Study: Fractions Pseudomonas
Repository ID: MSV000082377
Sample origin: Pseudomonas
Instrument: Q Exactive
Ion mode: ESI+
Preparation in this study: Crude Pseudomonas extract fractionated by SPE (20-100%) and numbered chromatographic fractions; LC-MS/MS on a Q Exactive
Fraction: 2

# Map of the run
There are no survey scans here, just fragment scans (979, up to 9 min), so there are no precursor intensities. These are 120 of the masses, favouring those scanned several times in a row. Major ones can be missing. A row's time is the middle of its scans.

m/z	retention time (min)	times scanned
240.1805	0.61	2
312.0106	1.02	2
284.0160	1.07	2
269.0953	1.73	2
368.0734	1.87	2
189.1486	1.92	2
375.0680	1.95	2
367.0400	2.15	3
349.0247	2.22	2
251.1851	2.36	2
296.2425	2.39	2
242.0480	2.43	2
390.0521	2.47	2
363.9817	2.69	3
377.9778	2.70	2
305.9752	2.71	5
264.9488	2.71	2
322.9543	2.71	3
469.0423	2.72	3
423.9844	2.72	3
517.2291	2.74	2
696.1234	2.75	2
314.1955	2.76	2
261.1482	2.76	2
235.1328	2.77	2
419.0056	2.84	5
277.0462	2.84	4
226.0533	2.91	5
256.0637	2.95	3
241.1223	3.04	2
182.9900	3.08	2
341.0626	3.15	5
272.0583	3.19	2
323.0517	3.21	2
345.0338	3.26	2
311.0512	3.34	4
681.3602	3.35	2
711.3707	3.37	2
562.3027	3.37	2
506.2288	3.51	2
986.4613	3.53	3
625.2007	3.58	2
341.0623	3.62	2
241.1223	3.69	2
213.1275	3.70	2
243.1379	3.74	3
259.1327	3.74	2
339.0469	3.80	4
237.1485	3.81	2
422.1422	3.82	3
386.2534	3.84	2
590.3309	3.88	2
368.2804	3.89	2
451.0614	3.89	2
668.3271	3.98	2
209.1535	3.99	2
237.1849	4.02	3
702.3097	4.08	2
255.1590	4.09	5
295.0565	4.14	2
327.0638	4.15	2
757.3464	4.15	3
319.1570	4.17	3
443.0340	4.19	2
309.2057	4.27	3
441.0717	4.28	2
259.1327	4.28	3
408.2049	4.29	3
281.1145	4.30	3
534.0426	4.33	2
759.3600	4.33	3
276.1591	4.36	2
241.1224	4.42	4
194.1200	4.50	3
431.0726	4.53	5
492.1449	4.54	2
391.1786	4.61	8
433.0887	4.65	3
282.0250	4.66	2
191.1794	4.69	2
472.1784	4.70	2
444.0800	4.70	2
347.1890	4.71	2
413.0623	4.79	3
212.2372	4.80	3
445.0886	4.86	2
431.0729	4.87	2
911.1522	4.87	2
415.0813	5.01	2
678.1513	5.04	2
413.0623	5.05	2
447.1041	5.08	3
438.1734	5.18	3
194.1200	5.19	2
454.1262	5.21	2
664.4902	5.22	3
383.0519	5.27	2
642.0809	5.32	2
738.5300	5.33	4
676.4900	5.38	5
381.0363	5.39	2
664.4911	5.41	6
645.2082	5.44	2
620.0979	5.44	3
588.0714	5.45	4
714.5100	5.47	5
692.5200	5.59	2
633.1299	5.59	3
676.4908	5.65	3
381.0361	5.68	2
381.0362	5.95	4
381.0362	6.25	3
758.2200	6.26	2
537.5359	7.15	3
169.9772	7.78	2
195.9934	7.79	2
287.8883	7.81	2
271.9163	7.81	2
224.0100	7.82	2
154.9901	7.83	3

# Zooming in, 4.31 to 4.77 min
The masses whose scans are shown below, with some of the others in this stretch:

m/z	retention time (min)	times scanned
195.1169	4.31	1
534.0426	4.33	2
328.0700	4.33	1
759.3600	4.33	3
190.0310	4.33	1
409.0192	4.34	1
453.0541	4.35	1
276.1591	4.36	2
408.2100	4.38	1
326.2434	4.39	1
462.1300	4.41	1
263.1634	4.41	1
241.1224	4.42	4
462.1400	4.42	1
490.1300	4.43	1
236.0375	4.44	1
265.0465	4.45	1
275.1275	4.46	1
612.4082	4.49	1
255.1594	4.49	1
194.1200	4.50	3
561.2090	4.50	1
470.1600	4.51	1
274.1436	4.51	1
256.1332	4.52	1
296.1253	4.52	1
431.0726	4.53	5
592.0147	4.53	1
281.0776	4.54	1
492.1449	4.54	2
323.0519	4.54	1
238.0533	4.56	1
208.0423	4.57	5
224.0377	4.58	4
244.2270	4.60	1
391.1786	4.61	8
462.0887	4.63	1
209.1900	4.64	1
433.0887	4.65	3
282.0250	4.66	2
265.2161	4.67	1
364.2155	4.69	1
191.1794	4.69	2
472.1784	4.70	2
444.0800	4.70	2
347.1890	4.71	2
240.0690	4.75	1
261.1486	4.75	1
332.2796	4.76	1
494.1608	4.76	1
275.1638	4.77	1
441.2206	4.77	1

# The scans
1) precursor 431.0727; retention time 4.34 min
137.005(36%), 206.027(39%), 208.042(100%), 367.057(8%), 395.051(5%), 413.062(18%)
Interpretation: C20H19N2O5S2+; most likely C20H18N2O5S2 as [M+H]+. No structure assigned. Confidence 0.91.
Fragment ions:
- 137.005 C7H5OS+
- 206.027 C10H8NO2S+
- 208.042 C10H10NO2S+
- 367.057 C19H15N2O2S2+ (CH2O2 + H2O lost)
- 395.051 C20H15N2O3S2+ (2 H2O lost)
- 413.062 C20H17N2O4S2+ (H2O lost)

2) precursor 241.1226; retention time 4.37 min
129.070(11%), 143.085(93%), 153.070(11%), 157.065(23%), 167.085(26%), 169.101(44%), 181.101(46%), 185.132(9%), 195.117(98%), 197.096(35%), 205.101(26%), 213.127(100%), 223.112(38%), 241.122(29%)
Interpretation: The ion is C16H17O2+. Confidence 1.00.
Fragment ions:
- 129.070 C10H9+
- 143.085 C11H11+ (C5H6O2 lost)
- 153.070 C12H9+ (C4H8O2 lost)
- 157.065 C11H9O+ (C5H8O lost)
- 167.085 C13H11+ (C3H6O2 lost)
- 169.101 C13H13+ (C3H4O2 lost)
- 181.101 C14H13+ (C2H4O2 lost)
- 185.132 C14H17+ (C2O2 lost)
- 195.117 C15H15+ (CH2O2 lost)
- 197.096 C14H13O+ (C2H4O lost)
- 205.101 C16H13+ (2 H2O lost)
- 213.127 C15H17O+ (CO lost)
- 223.112 C16H15O+ (H2O lost)
- 241.122 precursor

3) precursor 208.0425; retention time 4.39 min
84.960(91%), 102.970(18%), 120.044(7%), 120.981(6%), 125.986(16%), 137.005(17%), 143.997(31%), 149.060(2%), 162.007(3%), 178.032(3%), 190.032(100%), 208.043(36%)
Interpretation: [M+H]+ of C10H9NO2S; a weak lead is Aeruginol, OCc1csc(-c2ccccc2O)n1 or something close to it. Much of the strong signal is not assigned to this ion.

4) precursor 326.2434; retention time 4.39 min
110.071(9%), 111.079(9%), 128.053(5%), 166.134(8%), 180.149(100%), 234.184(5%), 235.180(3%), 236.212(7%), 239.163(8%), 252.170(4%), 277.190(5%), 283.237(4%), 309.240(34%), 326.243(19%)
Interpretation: C17H32N3O3+; most likely C17H31N3O3 as [M+H]+. No structure assigned. Confidence 0.75.
Fragment ions:
- 110.071 C5H8N3+
- 166.134 C9H16N3+
- 180.149 C10H18N3+
- 234.184 C15H24NO+ (C2H8N2O2 lost)
- 236.212 C14H26N3+ (C3H6O3 lost)
- 277.190 C16H25N2O2+
- 283.237 C16H31N2O2+ (HNCO lost)
- 309.240 C17H31N3O2+•
- 326.243 precursor

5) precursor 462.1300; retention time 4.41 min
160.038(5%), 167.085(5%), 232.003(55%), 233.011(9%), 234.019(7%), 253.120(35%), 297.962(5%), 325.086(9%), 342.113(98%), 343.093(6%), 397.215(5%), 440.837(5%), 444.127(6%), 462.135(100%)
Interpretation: Formula candidates: C19H25N3NaO7S+, score 0.13. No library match.

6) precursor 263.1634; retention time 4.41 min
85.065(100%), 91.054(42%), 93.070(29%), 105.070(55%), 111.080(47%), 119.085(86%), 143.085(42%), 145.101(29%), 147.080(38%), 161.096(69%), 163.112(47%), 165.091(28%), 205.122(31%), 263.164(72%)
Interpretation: The ion is C16H23O3+. Confidence 1.00.
Fragment ions:
- 85.065 C5H9O+
- 91.054 C7H7+
- 93.070 C7H9+
- 105.070 C8H9+
- 111.080 C7H11O+
- 119.085 C9H11+
- 143.085 C11H11+
- 145.101 C11H13+
- 147.080 C10H11O+
- 161.096 C11H13O+
- 163.112 C11H15O+
- 165.091 C10H13O2+ (C6H10O lost)
- 205.122 C13H17O2+ (C3H6O lost)
- 263.164 precursor
Ranked candidates for C16H24O4 [M+H-H2O]+:
- CC1CCCC=CC2CC(O)CC2C(O)C=CC(=O)O1 (16%)
- CCC(O)C=CC1CCC(=O)C1CC=CCCC(=O)O (8%)
- none of these (76%)

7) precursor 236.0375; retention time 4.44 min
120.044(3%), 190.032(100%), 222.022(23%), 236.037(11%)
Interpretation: C11H10NO3S+; most likely C11H9NO3S as [M+H]+. No structure assigned. Confidence 0.92.
Fragment ions:
- 190.032 C10H8NOS+ (CH2O2 lost)
- 222.022 C10H8NO3S+ (CH2 lost)
- 236.037 precursor
Ranked candidates for C11H9NO3S [M+H]+:
- O=C(O)C1CSC2c3ccccc3C(=O)N12 (13%)
- 2-(4-hydroxy-2-phenyl-1,3-thiazol-5-yl)acetic acid, O=C(O)Cc1sc(-c2ccccc2)nc1O (7%)
- Cc1sc(-c2ccccc2O)nc1C(=O)O (in silico) (5%)
- none of these (75%)

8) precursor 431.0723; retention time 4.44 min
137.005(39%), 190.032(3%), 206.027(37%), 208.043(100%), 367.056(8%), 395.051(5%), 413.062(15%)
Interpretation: C20H19N2O5S2+; most likely C20H18N2O5S2 as [M+H]+. No structure assigned. Confidence 0.91.
Fragment ions:
- 137.005 C7H5OS+
- 206.027 C10H8NO2S+
- 208.043 C10H10NO2S+
- 367.056 C19H15N2O2S2+ (CH2O2 + H2O lost)
- 395.051 C20H15N2O3S2+ (2 H2O lost)
- 413.062 C20H17N2O4S2+ (H2O lost)

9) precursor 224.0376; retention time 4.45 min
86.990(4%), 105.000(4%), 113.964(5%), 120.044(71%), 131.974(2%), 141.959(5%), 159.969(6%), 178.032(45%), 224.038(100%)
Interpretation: Neutral formula C10H9NO3S ([M+H]+); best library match Dihydroaeruginoic acid, SMILES c1(O)ccccc1C1=NC(C(=O)O)CS1. (Organic acids and derivatives / Carboxylic acids and derivatives).
Fragment ions:
- 86.990 C3H3OS+
- 105.000 C3H5O2S+
- 120.044 C7H6NO+
- 178.032 C9H8NOS+ (CH2O2 lost)
- 224.038 precursor

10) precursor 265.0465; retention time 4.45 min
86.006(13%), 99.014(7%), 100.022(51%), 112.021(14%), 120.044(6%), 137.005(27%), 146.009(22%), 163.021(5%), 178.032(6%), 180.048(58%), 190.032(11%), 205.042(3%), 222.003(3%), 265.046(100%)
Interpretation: C12H13N2OS2+; most likely C12H12N2OS2 as [M+H]+. No structure assigned. Confidence 0.98. Class: Phenols.
Fragment ions:
- 86.006 C3H4NS+
- 100.022 C4H6NS+
- 112.021 C5H6NS+
- 120.044 C7H6NO+
- 137.005 C7H5OS+
- 146.009 C5H8NS2+
- 163.021 C9H7OS+
- 178.032 C9H8NOS+ (C3H5NS lost)
- 180.048 C9H10NOS+ (C3H3NS lost)
- 190.032 C10H8NOS+ (C2H5NS lost)
- 205.042 C10H9N2OS+ (C2H4S lost)
- 222.003 C10H8NOS2+ (C2H5N lost)
- 265.046 precursor
Ranked candidates for C12H12N2OS2 [M+H]+:
- Oc1ccccc1C1=NC(C2N=CCS2)CS1 (in silico) (15%)
- none of these (85%)

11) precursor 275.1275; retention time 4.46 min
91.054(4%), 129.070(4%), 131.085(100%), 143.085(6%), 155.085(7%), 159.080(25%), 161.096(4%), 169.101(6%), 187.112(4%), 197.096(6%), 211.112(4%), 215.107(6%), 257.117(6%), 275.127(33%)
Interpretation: The ion is C16H19O4+. Confidence 1.00.
Fragment ions:
- 91.054 C7H7+
- 131.085 C10H11+
- 143.085 C11H11+
- 155.085 C12H11+
- 159.080 C11H11O+
- 169.101 C13H13+
- 197.096 C14H13O+ (C2H6O3 lost)
- 215.107 C14H15O2+ (C2H4O2 lost)
- 257.117 C16H17O3+ (H2O lost)
- 275.127 precursor

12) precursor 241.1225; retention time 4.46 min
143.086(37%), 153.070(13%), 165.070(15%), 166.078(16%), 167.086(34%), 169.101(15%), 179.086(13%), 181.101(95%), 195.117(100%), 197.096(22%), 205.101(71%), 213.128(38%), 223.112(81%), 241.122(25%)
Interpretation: The ion is C16H17O2+. Confidence 1.00.
Fragment ions:
- 143.086 C11H11+ (C5H6O2 lost)
- 153.070 C12H9+ (C4H8O2 lost)
- 165.070 C13H9+ (C3H8O2 lost)
- 166.078 C13H10+•
- 167.086 C13H11+ (C3H6O2 lost)
- 169.101 C13H13+ (C3H4O2 lost)
- 179.086 C14H11+ (C2H6O2 lost)
- 181.101 C14H13+ (C2H4O2 lost)
- 195.117 C15H15+ (CH2O2 lost)
- 197.096 C14H13O+ (C2H4O lost)
- 205.101 C16H13+ (2 H2O lost)
- 213.128 C15H17O+ (CO lost)
- 223.112 C16H15O+ (H2O lost)
- 241.122 precursor

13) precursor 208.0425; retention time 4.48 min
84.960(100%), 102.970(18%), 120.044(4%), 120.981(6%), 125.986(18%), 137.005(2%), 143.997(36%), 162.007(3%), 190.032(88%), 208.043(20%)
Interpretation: The ion is C10H10NO2S+. Possibly formed in the source. Much of the strong signal is not assigned to this ion.

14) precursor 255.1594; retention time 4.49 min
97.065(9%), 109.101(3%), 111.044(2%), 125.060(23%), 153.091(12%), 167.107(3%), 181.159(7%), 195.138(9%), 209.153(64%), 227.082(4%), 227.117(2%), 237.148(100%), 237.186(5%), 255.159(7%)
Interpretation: C14H23O4+; most likely C14H22O4 as [M+H]+. No structure assigned. Confidence 0.96.
Fragment ions:
- 97.065 C6H9O+
- 125.060 C7H9O2+
- 153.091 C9H13O2+
- 181.159 C12H21O+ (C2H2O3 lost)
- 195.138 C12H19O2+ (C2H4O2 lost)
- 209.153 C13H21O2+ (CH2O2 lost)
- 237.148 C14H21O3+ (H2O lost)
- 255.159 precursor

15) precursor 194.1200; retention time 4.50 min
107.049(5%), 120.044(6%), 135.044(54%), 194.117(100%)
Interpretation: C11H16NO2+; most likely C11H15NO2 as [M+H]+. No structure assigned. Confidence 0.87.
Fragment ions:
- 107.049 C7H7O+ (C4H9NO lost)
- 120.044 C7H6NO+ (C4H10O lost)
- 135.044 C8H7O2+ (C3H9N lost)
- 194.117 precursor
Ranked candidates for C11H15NO2 [M+H]+:
- 1,3-Benzodioxolylbutanamine, CCC(N)Cc1ccc2c(c1)OCO2 (4%)
- CNC(C)Cc1cccc(C(=O)O)c1 (in silico) (3%)
- 2-phenyl-2-(propan-2-ylamino)acetic acid, CC(C)NC(C(=O)O)c1ccccc1 (3%)
- none of these (90%)

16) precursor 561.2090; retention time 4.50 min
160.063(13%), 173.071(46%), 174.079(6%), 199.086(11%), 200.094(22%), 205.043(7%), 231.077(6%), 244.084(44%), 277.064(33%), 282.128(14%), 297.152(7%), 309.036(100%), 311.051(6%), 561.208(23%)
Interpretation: Formula candidates: C28H37N2O6S2+, score 0.22. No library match.

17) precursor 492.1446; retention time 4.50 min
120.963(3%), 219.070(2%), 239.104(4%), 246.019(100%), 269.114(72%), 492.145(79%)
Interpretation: Formula candidates: C25H27NNaO6S+, score 0.09. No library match.

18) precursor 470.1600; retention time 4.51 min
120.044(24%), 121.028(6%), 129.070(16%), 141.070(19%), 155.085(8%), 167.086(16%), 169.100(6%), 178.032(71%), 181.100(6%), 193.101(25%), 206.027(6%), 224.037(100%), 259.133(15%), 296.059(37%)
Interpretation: Small ions: 169.100 C13H13+, 155.085 C12H11+, 141.070 C11H9+, 129.070 C10H9+. Formula candidates: C20H28N3O8S+, score 0.12. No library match.

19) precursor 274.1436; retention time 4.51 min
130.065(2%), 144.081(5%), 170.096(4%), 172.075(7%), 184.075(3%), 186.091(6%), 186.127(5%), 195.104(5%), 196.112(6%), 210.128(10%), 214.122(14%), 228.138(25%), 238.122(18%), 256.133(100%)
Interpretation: C16H20NO3+; most likely C16H19NO3 as [M+H]+. No structure assigned. Confidence 0.94.
Fragment ions:
- 144.081 C10H10N+
- 172.075 C11H10NO+
- 186.091 C12H12NO+ (C4H8O2 lost)
- 186.127 C13H16N+ (C3H4O3 lost)
- 196.112 C14H14N+ (C2H6O3 lost)
- 210.128 C15H16N+ (CH2O2 + H2O lost)
- 214.122 C14H16NO+ (C2H4O2 lost)
- 228.138 C15H18NO+ (CH2O2 lost)
- 238.122 C16H16NO+ (2 H2O lost)
- 256.133 C16H18NO2+ (H2O lost)
Ranked candidates for C16H19NO3 [M+H]+:
- CCC1(CCC(=O)O)OCCc2c1[nH]c1ccccc21 (15%)
- Prodolic acid, CCCC1(CC(=O)O)OCCc2c1[nH]c1ccccc21 (13%)
- none of these (72%)

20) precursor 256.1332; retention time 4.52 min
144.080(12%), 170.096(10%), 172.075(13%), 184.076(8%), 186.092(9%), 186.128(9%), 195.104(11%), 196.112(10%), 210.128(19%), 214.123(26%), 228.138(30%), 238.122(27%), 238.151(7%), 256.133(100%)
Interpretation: Comes out with scan 19, and the two masses fit one molecule, C16H19NO3, as [M+H]+ there and [M+H-H2O]+ here. That would make the ion C16H18NO2+.
Fragment ions:
- 144.080 C10H10N+
- 170.096 C12H12N+ (C4H6O2 lost)
- 172.075 C11H10NO+ (C5H8O lost)
- 184.076 C12H10NO+ (C4H8O lost)
- 186.092 C12H12NO+ (C4H6O lost)
- 186.128 C13H16N+ (C3H2O2 lost)
- 195.104 C14H13N+•
- 196.112 C14H14N+ (C2H4O2 lost)
- 210.128 C15H16N+ (CH2O2 lost)
- 214.123 C14H16NO+ (C2H2O lost)
- 228.138 C15H18NO+ (CO lost)
- 238.122 C16H16NO+ (H2O lost)
- 256.133 precursor

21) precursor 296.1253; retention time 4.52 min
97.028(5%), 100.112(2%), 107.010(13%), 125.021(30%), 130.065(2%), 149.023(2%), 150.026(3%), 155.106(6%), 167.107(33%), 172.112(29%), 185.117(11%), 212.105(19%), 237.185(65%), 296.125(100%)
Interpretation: Comes out with scan 19, and together they fit one molecule, C16H19NO3, as [M+H]+ there and [M+Na]+ here. The ion is then C16H19NNaO3+.
Fragment ions:
- 97.028 C5H5O2+
- 107.010 C4H4NaO2+
- 125.021 C4H6NaO3+
- 155.106 C9H15O2+
- 167.107 C10H15O2+
- 172.112 C12H14N+
- 185.117 C10H17O3+
- 212.105 C12H15NNaO+ (C4H4O2 lost)
- 296.125 precursor

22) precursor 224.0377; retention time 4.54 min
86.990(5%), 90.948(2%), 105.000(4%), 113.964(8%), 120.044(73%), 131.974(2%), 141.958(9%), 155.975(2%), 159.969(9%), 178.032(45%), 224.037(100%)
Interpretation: Dihydroaeruginoic acid, C10H9NO3S, [M+H]+, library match (level 2). SMILES O=C(O)C1CSC(c2ccccc2O)=N1. (Organic acids and derivatives / Carboxylic acids and derivatives).
Fragment ions:
- 86.990 C3H3OS+
- 105.000 C3H5O2S+
- 120.044 C7H6NO+
- 178.032 C9H8NOS+ (CH2O2 lost)
- 224.037 precursor

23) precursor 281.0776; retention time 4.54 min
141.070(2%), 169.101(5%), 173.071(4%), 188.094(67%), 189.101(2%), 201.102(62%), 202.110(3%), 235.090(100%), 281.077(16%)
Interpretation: Level 4: C13H16N2OS2 | [M+H]+.
Fragment ions:
- 169.101 C13H13+
- 188.094 C11H12N2O+•
- 201.102 C12H13N2O+ (CH4S2 lost)
- 235.090 C12H15N2OS+ (CH2S lost)
- 281.077 precursor

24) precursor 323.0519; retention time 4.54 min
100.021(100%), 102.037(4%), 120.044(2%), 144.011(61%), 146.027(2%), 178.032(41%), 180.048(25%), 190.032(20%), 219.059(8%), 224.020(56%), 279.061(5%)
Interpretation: C14H15N2O3S2+; most likely C14H14N2O3S2 as [M+H]+. No structure assigned. Confidence 0.82.
Fragment ions:
- 100.021 C4H6NS+
- 144.011 C5H6NO2S+
- 178.032 C9H8NOS+
- 180.048 C9H10NOS+
- 190.032 C10H8NOS+
- 219.059 C11H11N2OS+
- 224.020 C10H10NOS2+ (C4H5NO2 lost)
- 279.061 C13H15N2OS2+ (CO2 lost)
Ranked candidates for C14H14N2O3S2 [M+H]+:
- Cc1ncsc1C(=O)Nc1sc2c(c1C(=O)O)CCCC2 (13%)
- none of these (87%)

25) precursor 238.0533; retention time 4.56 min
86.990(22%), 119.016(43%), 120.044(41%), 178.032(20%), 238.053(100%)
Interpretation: C11H12NO3S+; most likely C11H11NO3S as [M+H]+. No structure assigned. Confidence 1.00. Class: Carboxylic acids and derivatives.
Fragment ions:
- 86.990 C3H3OS+
- 119.016 C4H7O2S+
- 120.044 C7H6NO+
- 178.032 C9H8NOS+ (C2H4O2 lost)
- 238.053 precursor
Ranked candidates for C11H11NO3S [M+H]+:
- COC(=O)C1CSC(c2ccccc2O)=N1 (46%)
- none of these (54%)

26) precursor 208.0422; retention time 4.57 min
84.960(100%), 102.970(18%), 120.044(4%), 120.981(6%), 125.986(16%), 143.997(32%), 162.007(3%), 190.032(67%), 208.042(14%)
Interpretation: The ion is C10H10NO2S+. Possibly formed in the source. Much of the strong signal is not assigned to this ion.

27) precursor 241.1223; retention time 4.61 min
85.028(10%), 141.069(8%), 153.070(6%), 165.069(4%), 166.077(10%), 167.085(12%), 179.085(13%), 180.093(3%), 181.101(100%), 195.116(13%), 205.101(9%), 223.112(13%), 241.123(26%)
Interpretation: The ion is C16H17O2+. Confidence 1.00.
Fragment ions:
- 85.028 C4H5O2+
- 141.069 C11H9+
- 153.070 C12H9+ (C4H8O2 lost)
- 165.069 C13H9+ (C3H8O2 lost)
- 166.077 C13H10+•
- 167.085 C13H11+ (C3H6O2 lost)
- 179.085 C14H11+ (C2H6O2 lost)
- 181.101 C14H13+ (C2H4O2 lost)
- 195.116 C15H15+ (CH2O2 lost)
- 205.101 C16H13+ (2 H2O lost)
- 223.112 C16H15O+ (H2O lost)
- 241.123 precursor

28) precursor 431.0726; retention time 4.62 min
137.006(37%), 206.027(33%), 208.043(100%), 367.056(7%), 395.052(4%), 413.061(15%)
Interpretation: C20H19N2O5S2+; most likely C20H18N2O5S2 as [M+H]+. No structure assigned. Confidence 0.91.
Fragment ions:
- 137.006 C7H5OS+
- 206.027 C10H8NO2S+
- 208.043 C10H10NO2S+
- 367.056 C19H15N2O2S2+ (CH2O2 + H2O lost)
- 413.061 C20H17N2O4S2+ (H2O lost)

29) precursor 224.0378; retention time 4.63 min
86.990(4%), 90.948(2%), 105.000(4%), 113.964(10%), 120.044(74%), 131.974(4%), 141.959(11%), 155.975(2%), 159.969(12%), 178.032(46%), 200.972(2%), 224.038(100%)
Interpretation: Neutral formula C10H9NO3S ([M+H]+); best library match Dihydroaeruginoic acid, SMILES O=C(O)C1CSC(c2ccccc2O)=N1. Compound class: Organic acids and derivatives / Carboxylic acids and derivatives.
Fragment ions:
- 86.990 C3H3OS+
- 105.000 C3H5O2S+
- 120.044 C7H6NO+
- 178.032 C9H8NOS+ (CH2O2 lost)
- 224.038 precursor

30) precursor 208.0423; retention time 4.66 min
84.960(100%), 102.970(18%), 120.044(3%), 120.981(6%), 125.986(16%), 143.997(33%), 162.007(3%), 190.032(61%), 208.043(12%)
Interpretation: The ion is C10H10NO2S+. Much of the strong signal is not assigned to this ion.

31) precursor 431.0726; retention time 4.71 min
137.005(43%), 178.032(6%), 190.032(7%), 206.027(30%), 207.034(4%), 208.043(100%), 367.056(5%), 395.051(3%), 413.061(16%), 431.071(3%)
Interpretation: C20H19N2O5S2+; most likely C20H18N2O5S2 as [M+H]+. No structure assigned. Confidence 0.91.
Fragment ions:
- 137.005 C7H5OS+
- 178.032 C9H8NOS+
- 190.032 C10H8NOS+
- 206.027 C10H8NO2S+
- 208.043 C10H10NO2S+
- 367.056 C19H15N2O2S2+ (CH2O2 + H2O lost)
- 413.061 C20H17N2O4S2+ (H2O lost)
- 431.071 precursor

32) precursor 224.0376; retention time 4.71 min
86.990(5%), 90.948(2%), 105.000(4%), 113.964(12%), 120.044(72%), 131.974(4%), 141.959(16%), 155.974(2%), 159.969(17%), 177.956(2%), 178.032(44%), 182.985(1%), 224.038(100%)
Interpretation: Level 3: C10H9NO3S | [M+H]+ | Dihydroaeruginoic acid or isomer | c1ccc(O)c(C2=NC(C(=O)O)CS2)c1. (Organic acids and derivatives > Carboxylic acids and derivatives).
Fragment ions:
- 86.990 C3H3OS+
- 105.000 C3H5O2S+
- 120.044 C7H6NO+
- 178.032 C9H8NOS+ (CH2O2 lost)
- 224.038 precursor

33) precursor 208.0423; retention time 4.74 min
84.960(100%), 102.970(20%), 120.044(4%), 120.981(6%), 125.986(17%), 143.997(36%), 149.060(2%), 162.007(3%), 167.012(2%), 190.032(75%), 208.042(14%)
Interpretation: The ion is C10H10NO2S+. Possibly formed in the source. Much of the strong signal is not assigned to this ion.

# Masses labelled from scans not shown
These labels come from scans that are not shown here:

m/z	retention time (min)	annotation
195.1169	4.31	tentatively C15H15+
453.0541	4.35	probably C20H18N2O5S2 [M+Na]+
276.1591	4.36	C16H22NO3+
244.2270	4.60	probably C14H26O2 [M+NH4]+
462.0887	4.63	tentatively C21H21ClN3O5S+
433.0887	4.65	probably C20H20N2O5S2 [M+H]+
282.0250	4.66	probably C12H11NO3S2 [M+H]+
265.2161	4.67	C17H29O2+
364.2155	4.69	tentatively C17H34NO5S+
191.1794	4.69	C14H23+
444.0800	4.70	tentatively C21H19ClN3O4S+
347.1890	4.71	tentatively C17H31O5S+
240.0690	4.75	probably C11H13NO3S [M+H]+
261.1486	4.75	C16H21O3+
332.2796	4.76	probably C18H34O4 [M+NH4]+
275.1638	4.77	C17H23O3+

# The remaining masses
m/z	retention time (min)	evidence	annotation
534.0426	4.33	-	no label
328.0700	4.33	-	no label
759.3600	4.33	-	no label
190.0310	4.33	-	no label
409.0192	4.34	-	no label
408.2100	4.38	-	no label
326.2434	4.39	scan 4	probably C17H31N3O3 [M+H]+
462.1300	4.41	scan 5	no label
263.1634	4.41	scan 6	C16H23O3+
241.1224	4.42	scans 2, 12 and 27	C16H17O2+
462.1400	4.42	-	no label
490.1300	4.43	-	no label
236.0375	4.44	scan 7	probably C11H9NO3S [M+H]+
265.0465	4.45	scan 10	probably C12H12N2OS2 [M+H]+
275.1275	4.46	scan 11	C16H19O4+
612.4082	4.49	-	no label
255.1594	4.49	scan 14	probably C14H22O4 [M+H]+
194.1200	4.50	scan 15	probably C11H15NO2 [M+H]+
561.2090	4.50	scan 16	no label
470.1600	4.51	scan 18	no label
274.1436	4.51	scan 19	probably C16H19NO3 [M+H]+
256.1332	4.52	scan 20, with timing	probably [M+H-H2O]+ of the molecule that gives 274.1436 (C16H19NO3)
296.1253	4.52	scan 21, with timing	probably [M+Na]+ of the molecule that gives 274.1436 (C16H19NO3)
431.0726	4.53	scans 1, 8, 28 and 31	probably C20H18N2O5S2 [M+H]+
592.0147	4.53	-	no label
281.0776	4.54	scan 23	probably C13H16N2OS2 [M+H]+
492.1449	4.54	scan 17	no label
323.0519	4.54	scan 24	probably C14H14N2O3S2 [M+H]+
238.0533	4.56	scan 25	probably C11H11NO3S [M+H]+
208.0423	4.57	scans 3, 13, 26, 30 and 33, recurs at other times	tentatively Aeruginol or an isomer, C10H9NO2S [M+H]+ (the spectrum may be mixed) (perhaps background, or a peak's tail)
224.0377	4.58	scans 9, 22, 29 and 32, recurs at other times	putatively Dihydroaeruginoic acid, C10H9NO3S [M+H]+ (perhaps background, or a peak's tail)
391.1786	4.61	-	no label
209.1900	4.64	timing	probably [M+H-H2O]+ of the molecule that gives 244.2270 (C14H26O2)
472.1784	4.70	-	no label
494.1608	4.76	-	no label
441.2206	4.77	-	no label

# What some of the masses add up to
- At 4.51 min, 3 masses probably come from one molecule, C16H19NO3: 274.1436 [M+H]+, 296.1253 [M+Na]+ and 256.1332 [M+H-H2O]+.
- At 4.60 min, 2 masses probably come from one molecule, C14H26O2: 244.2270 [M+NH4]+ and 209.1900 [M+H-H2O]+.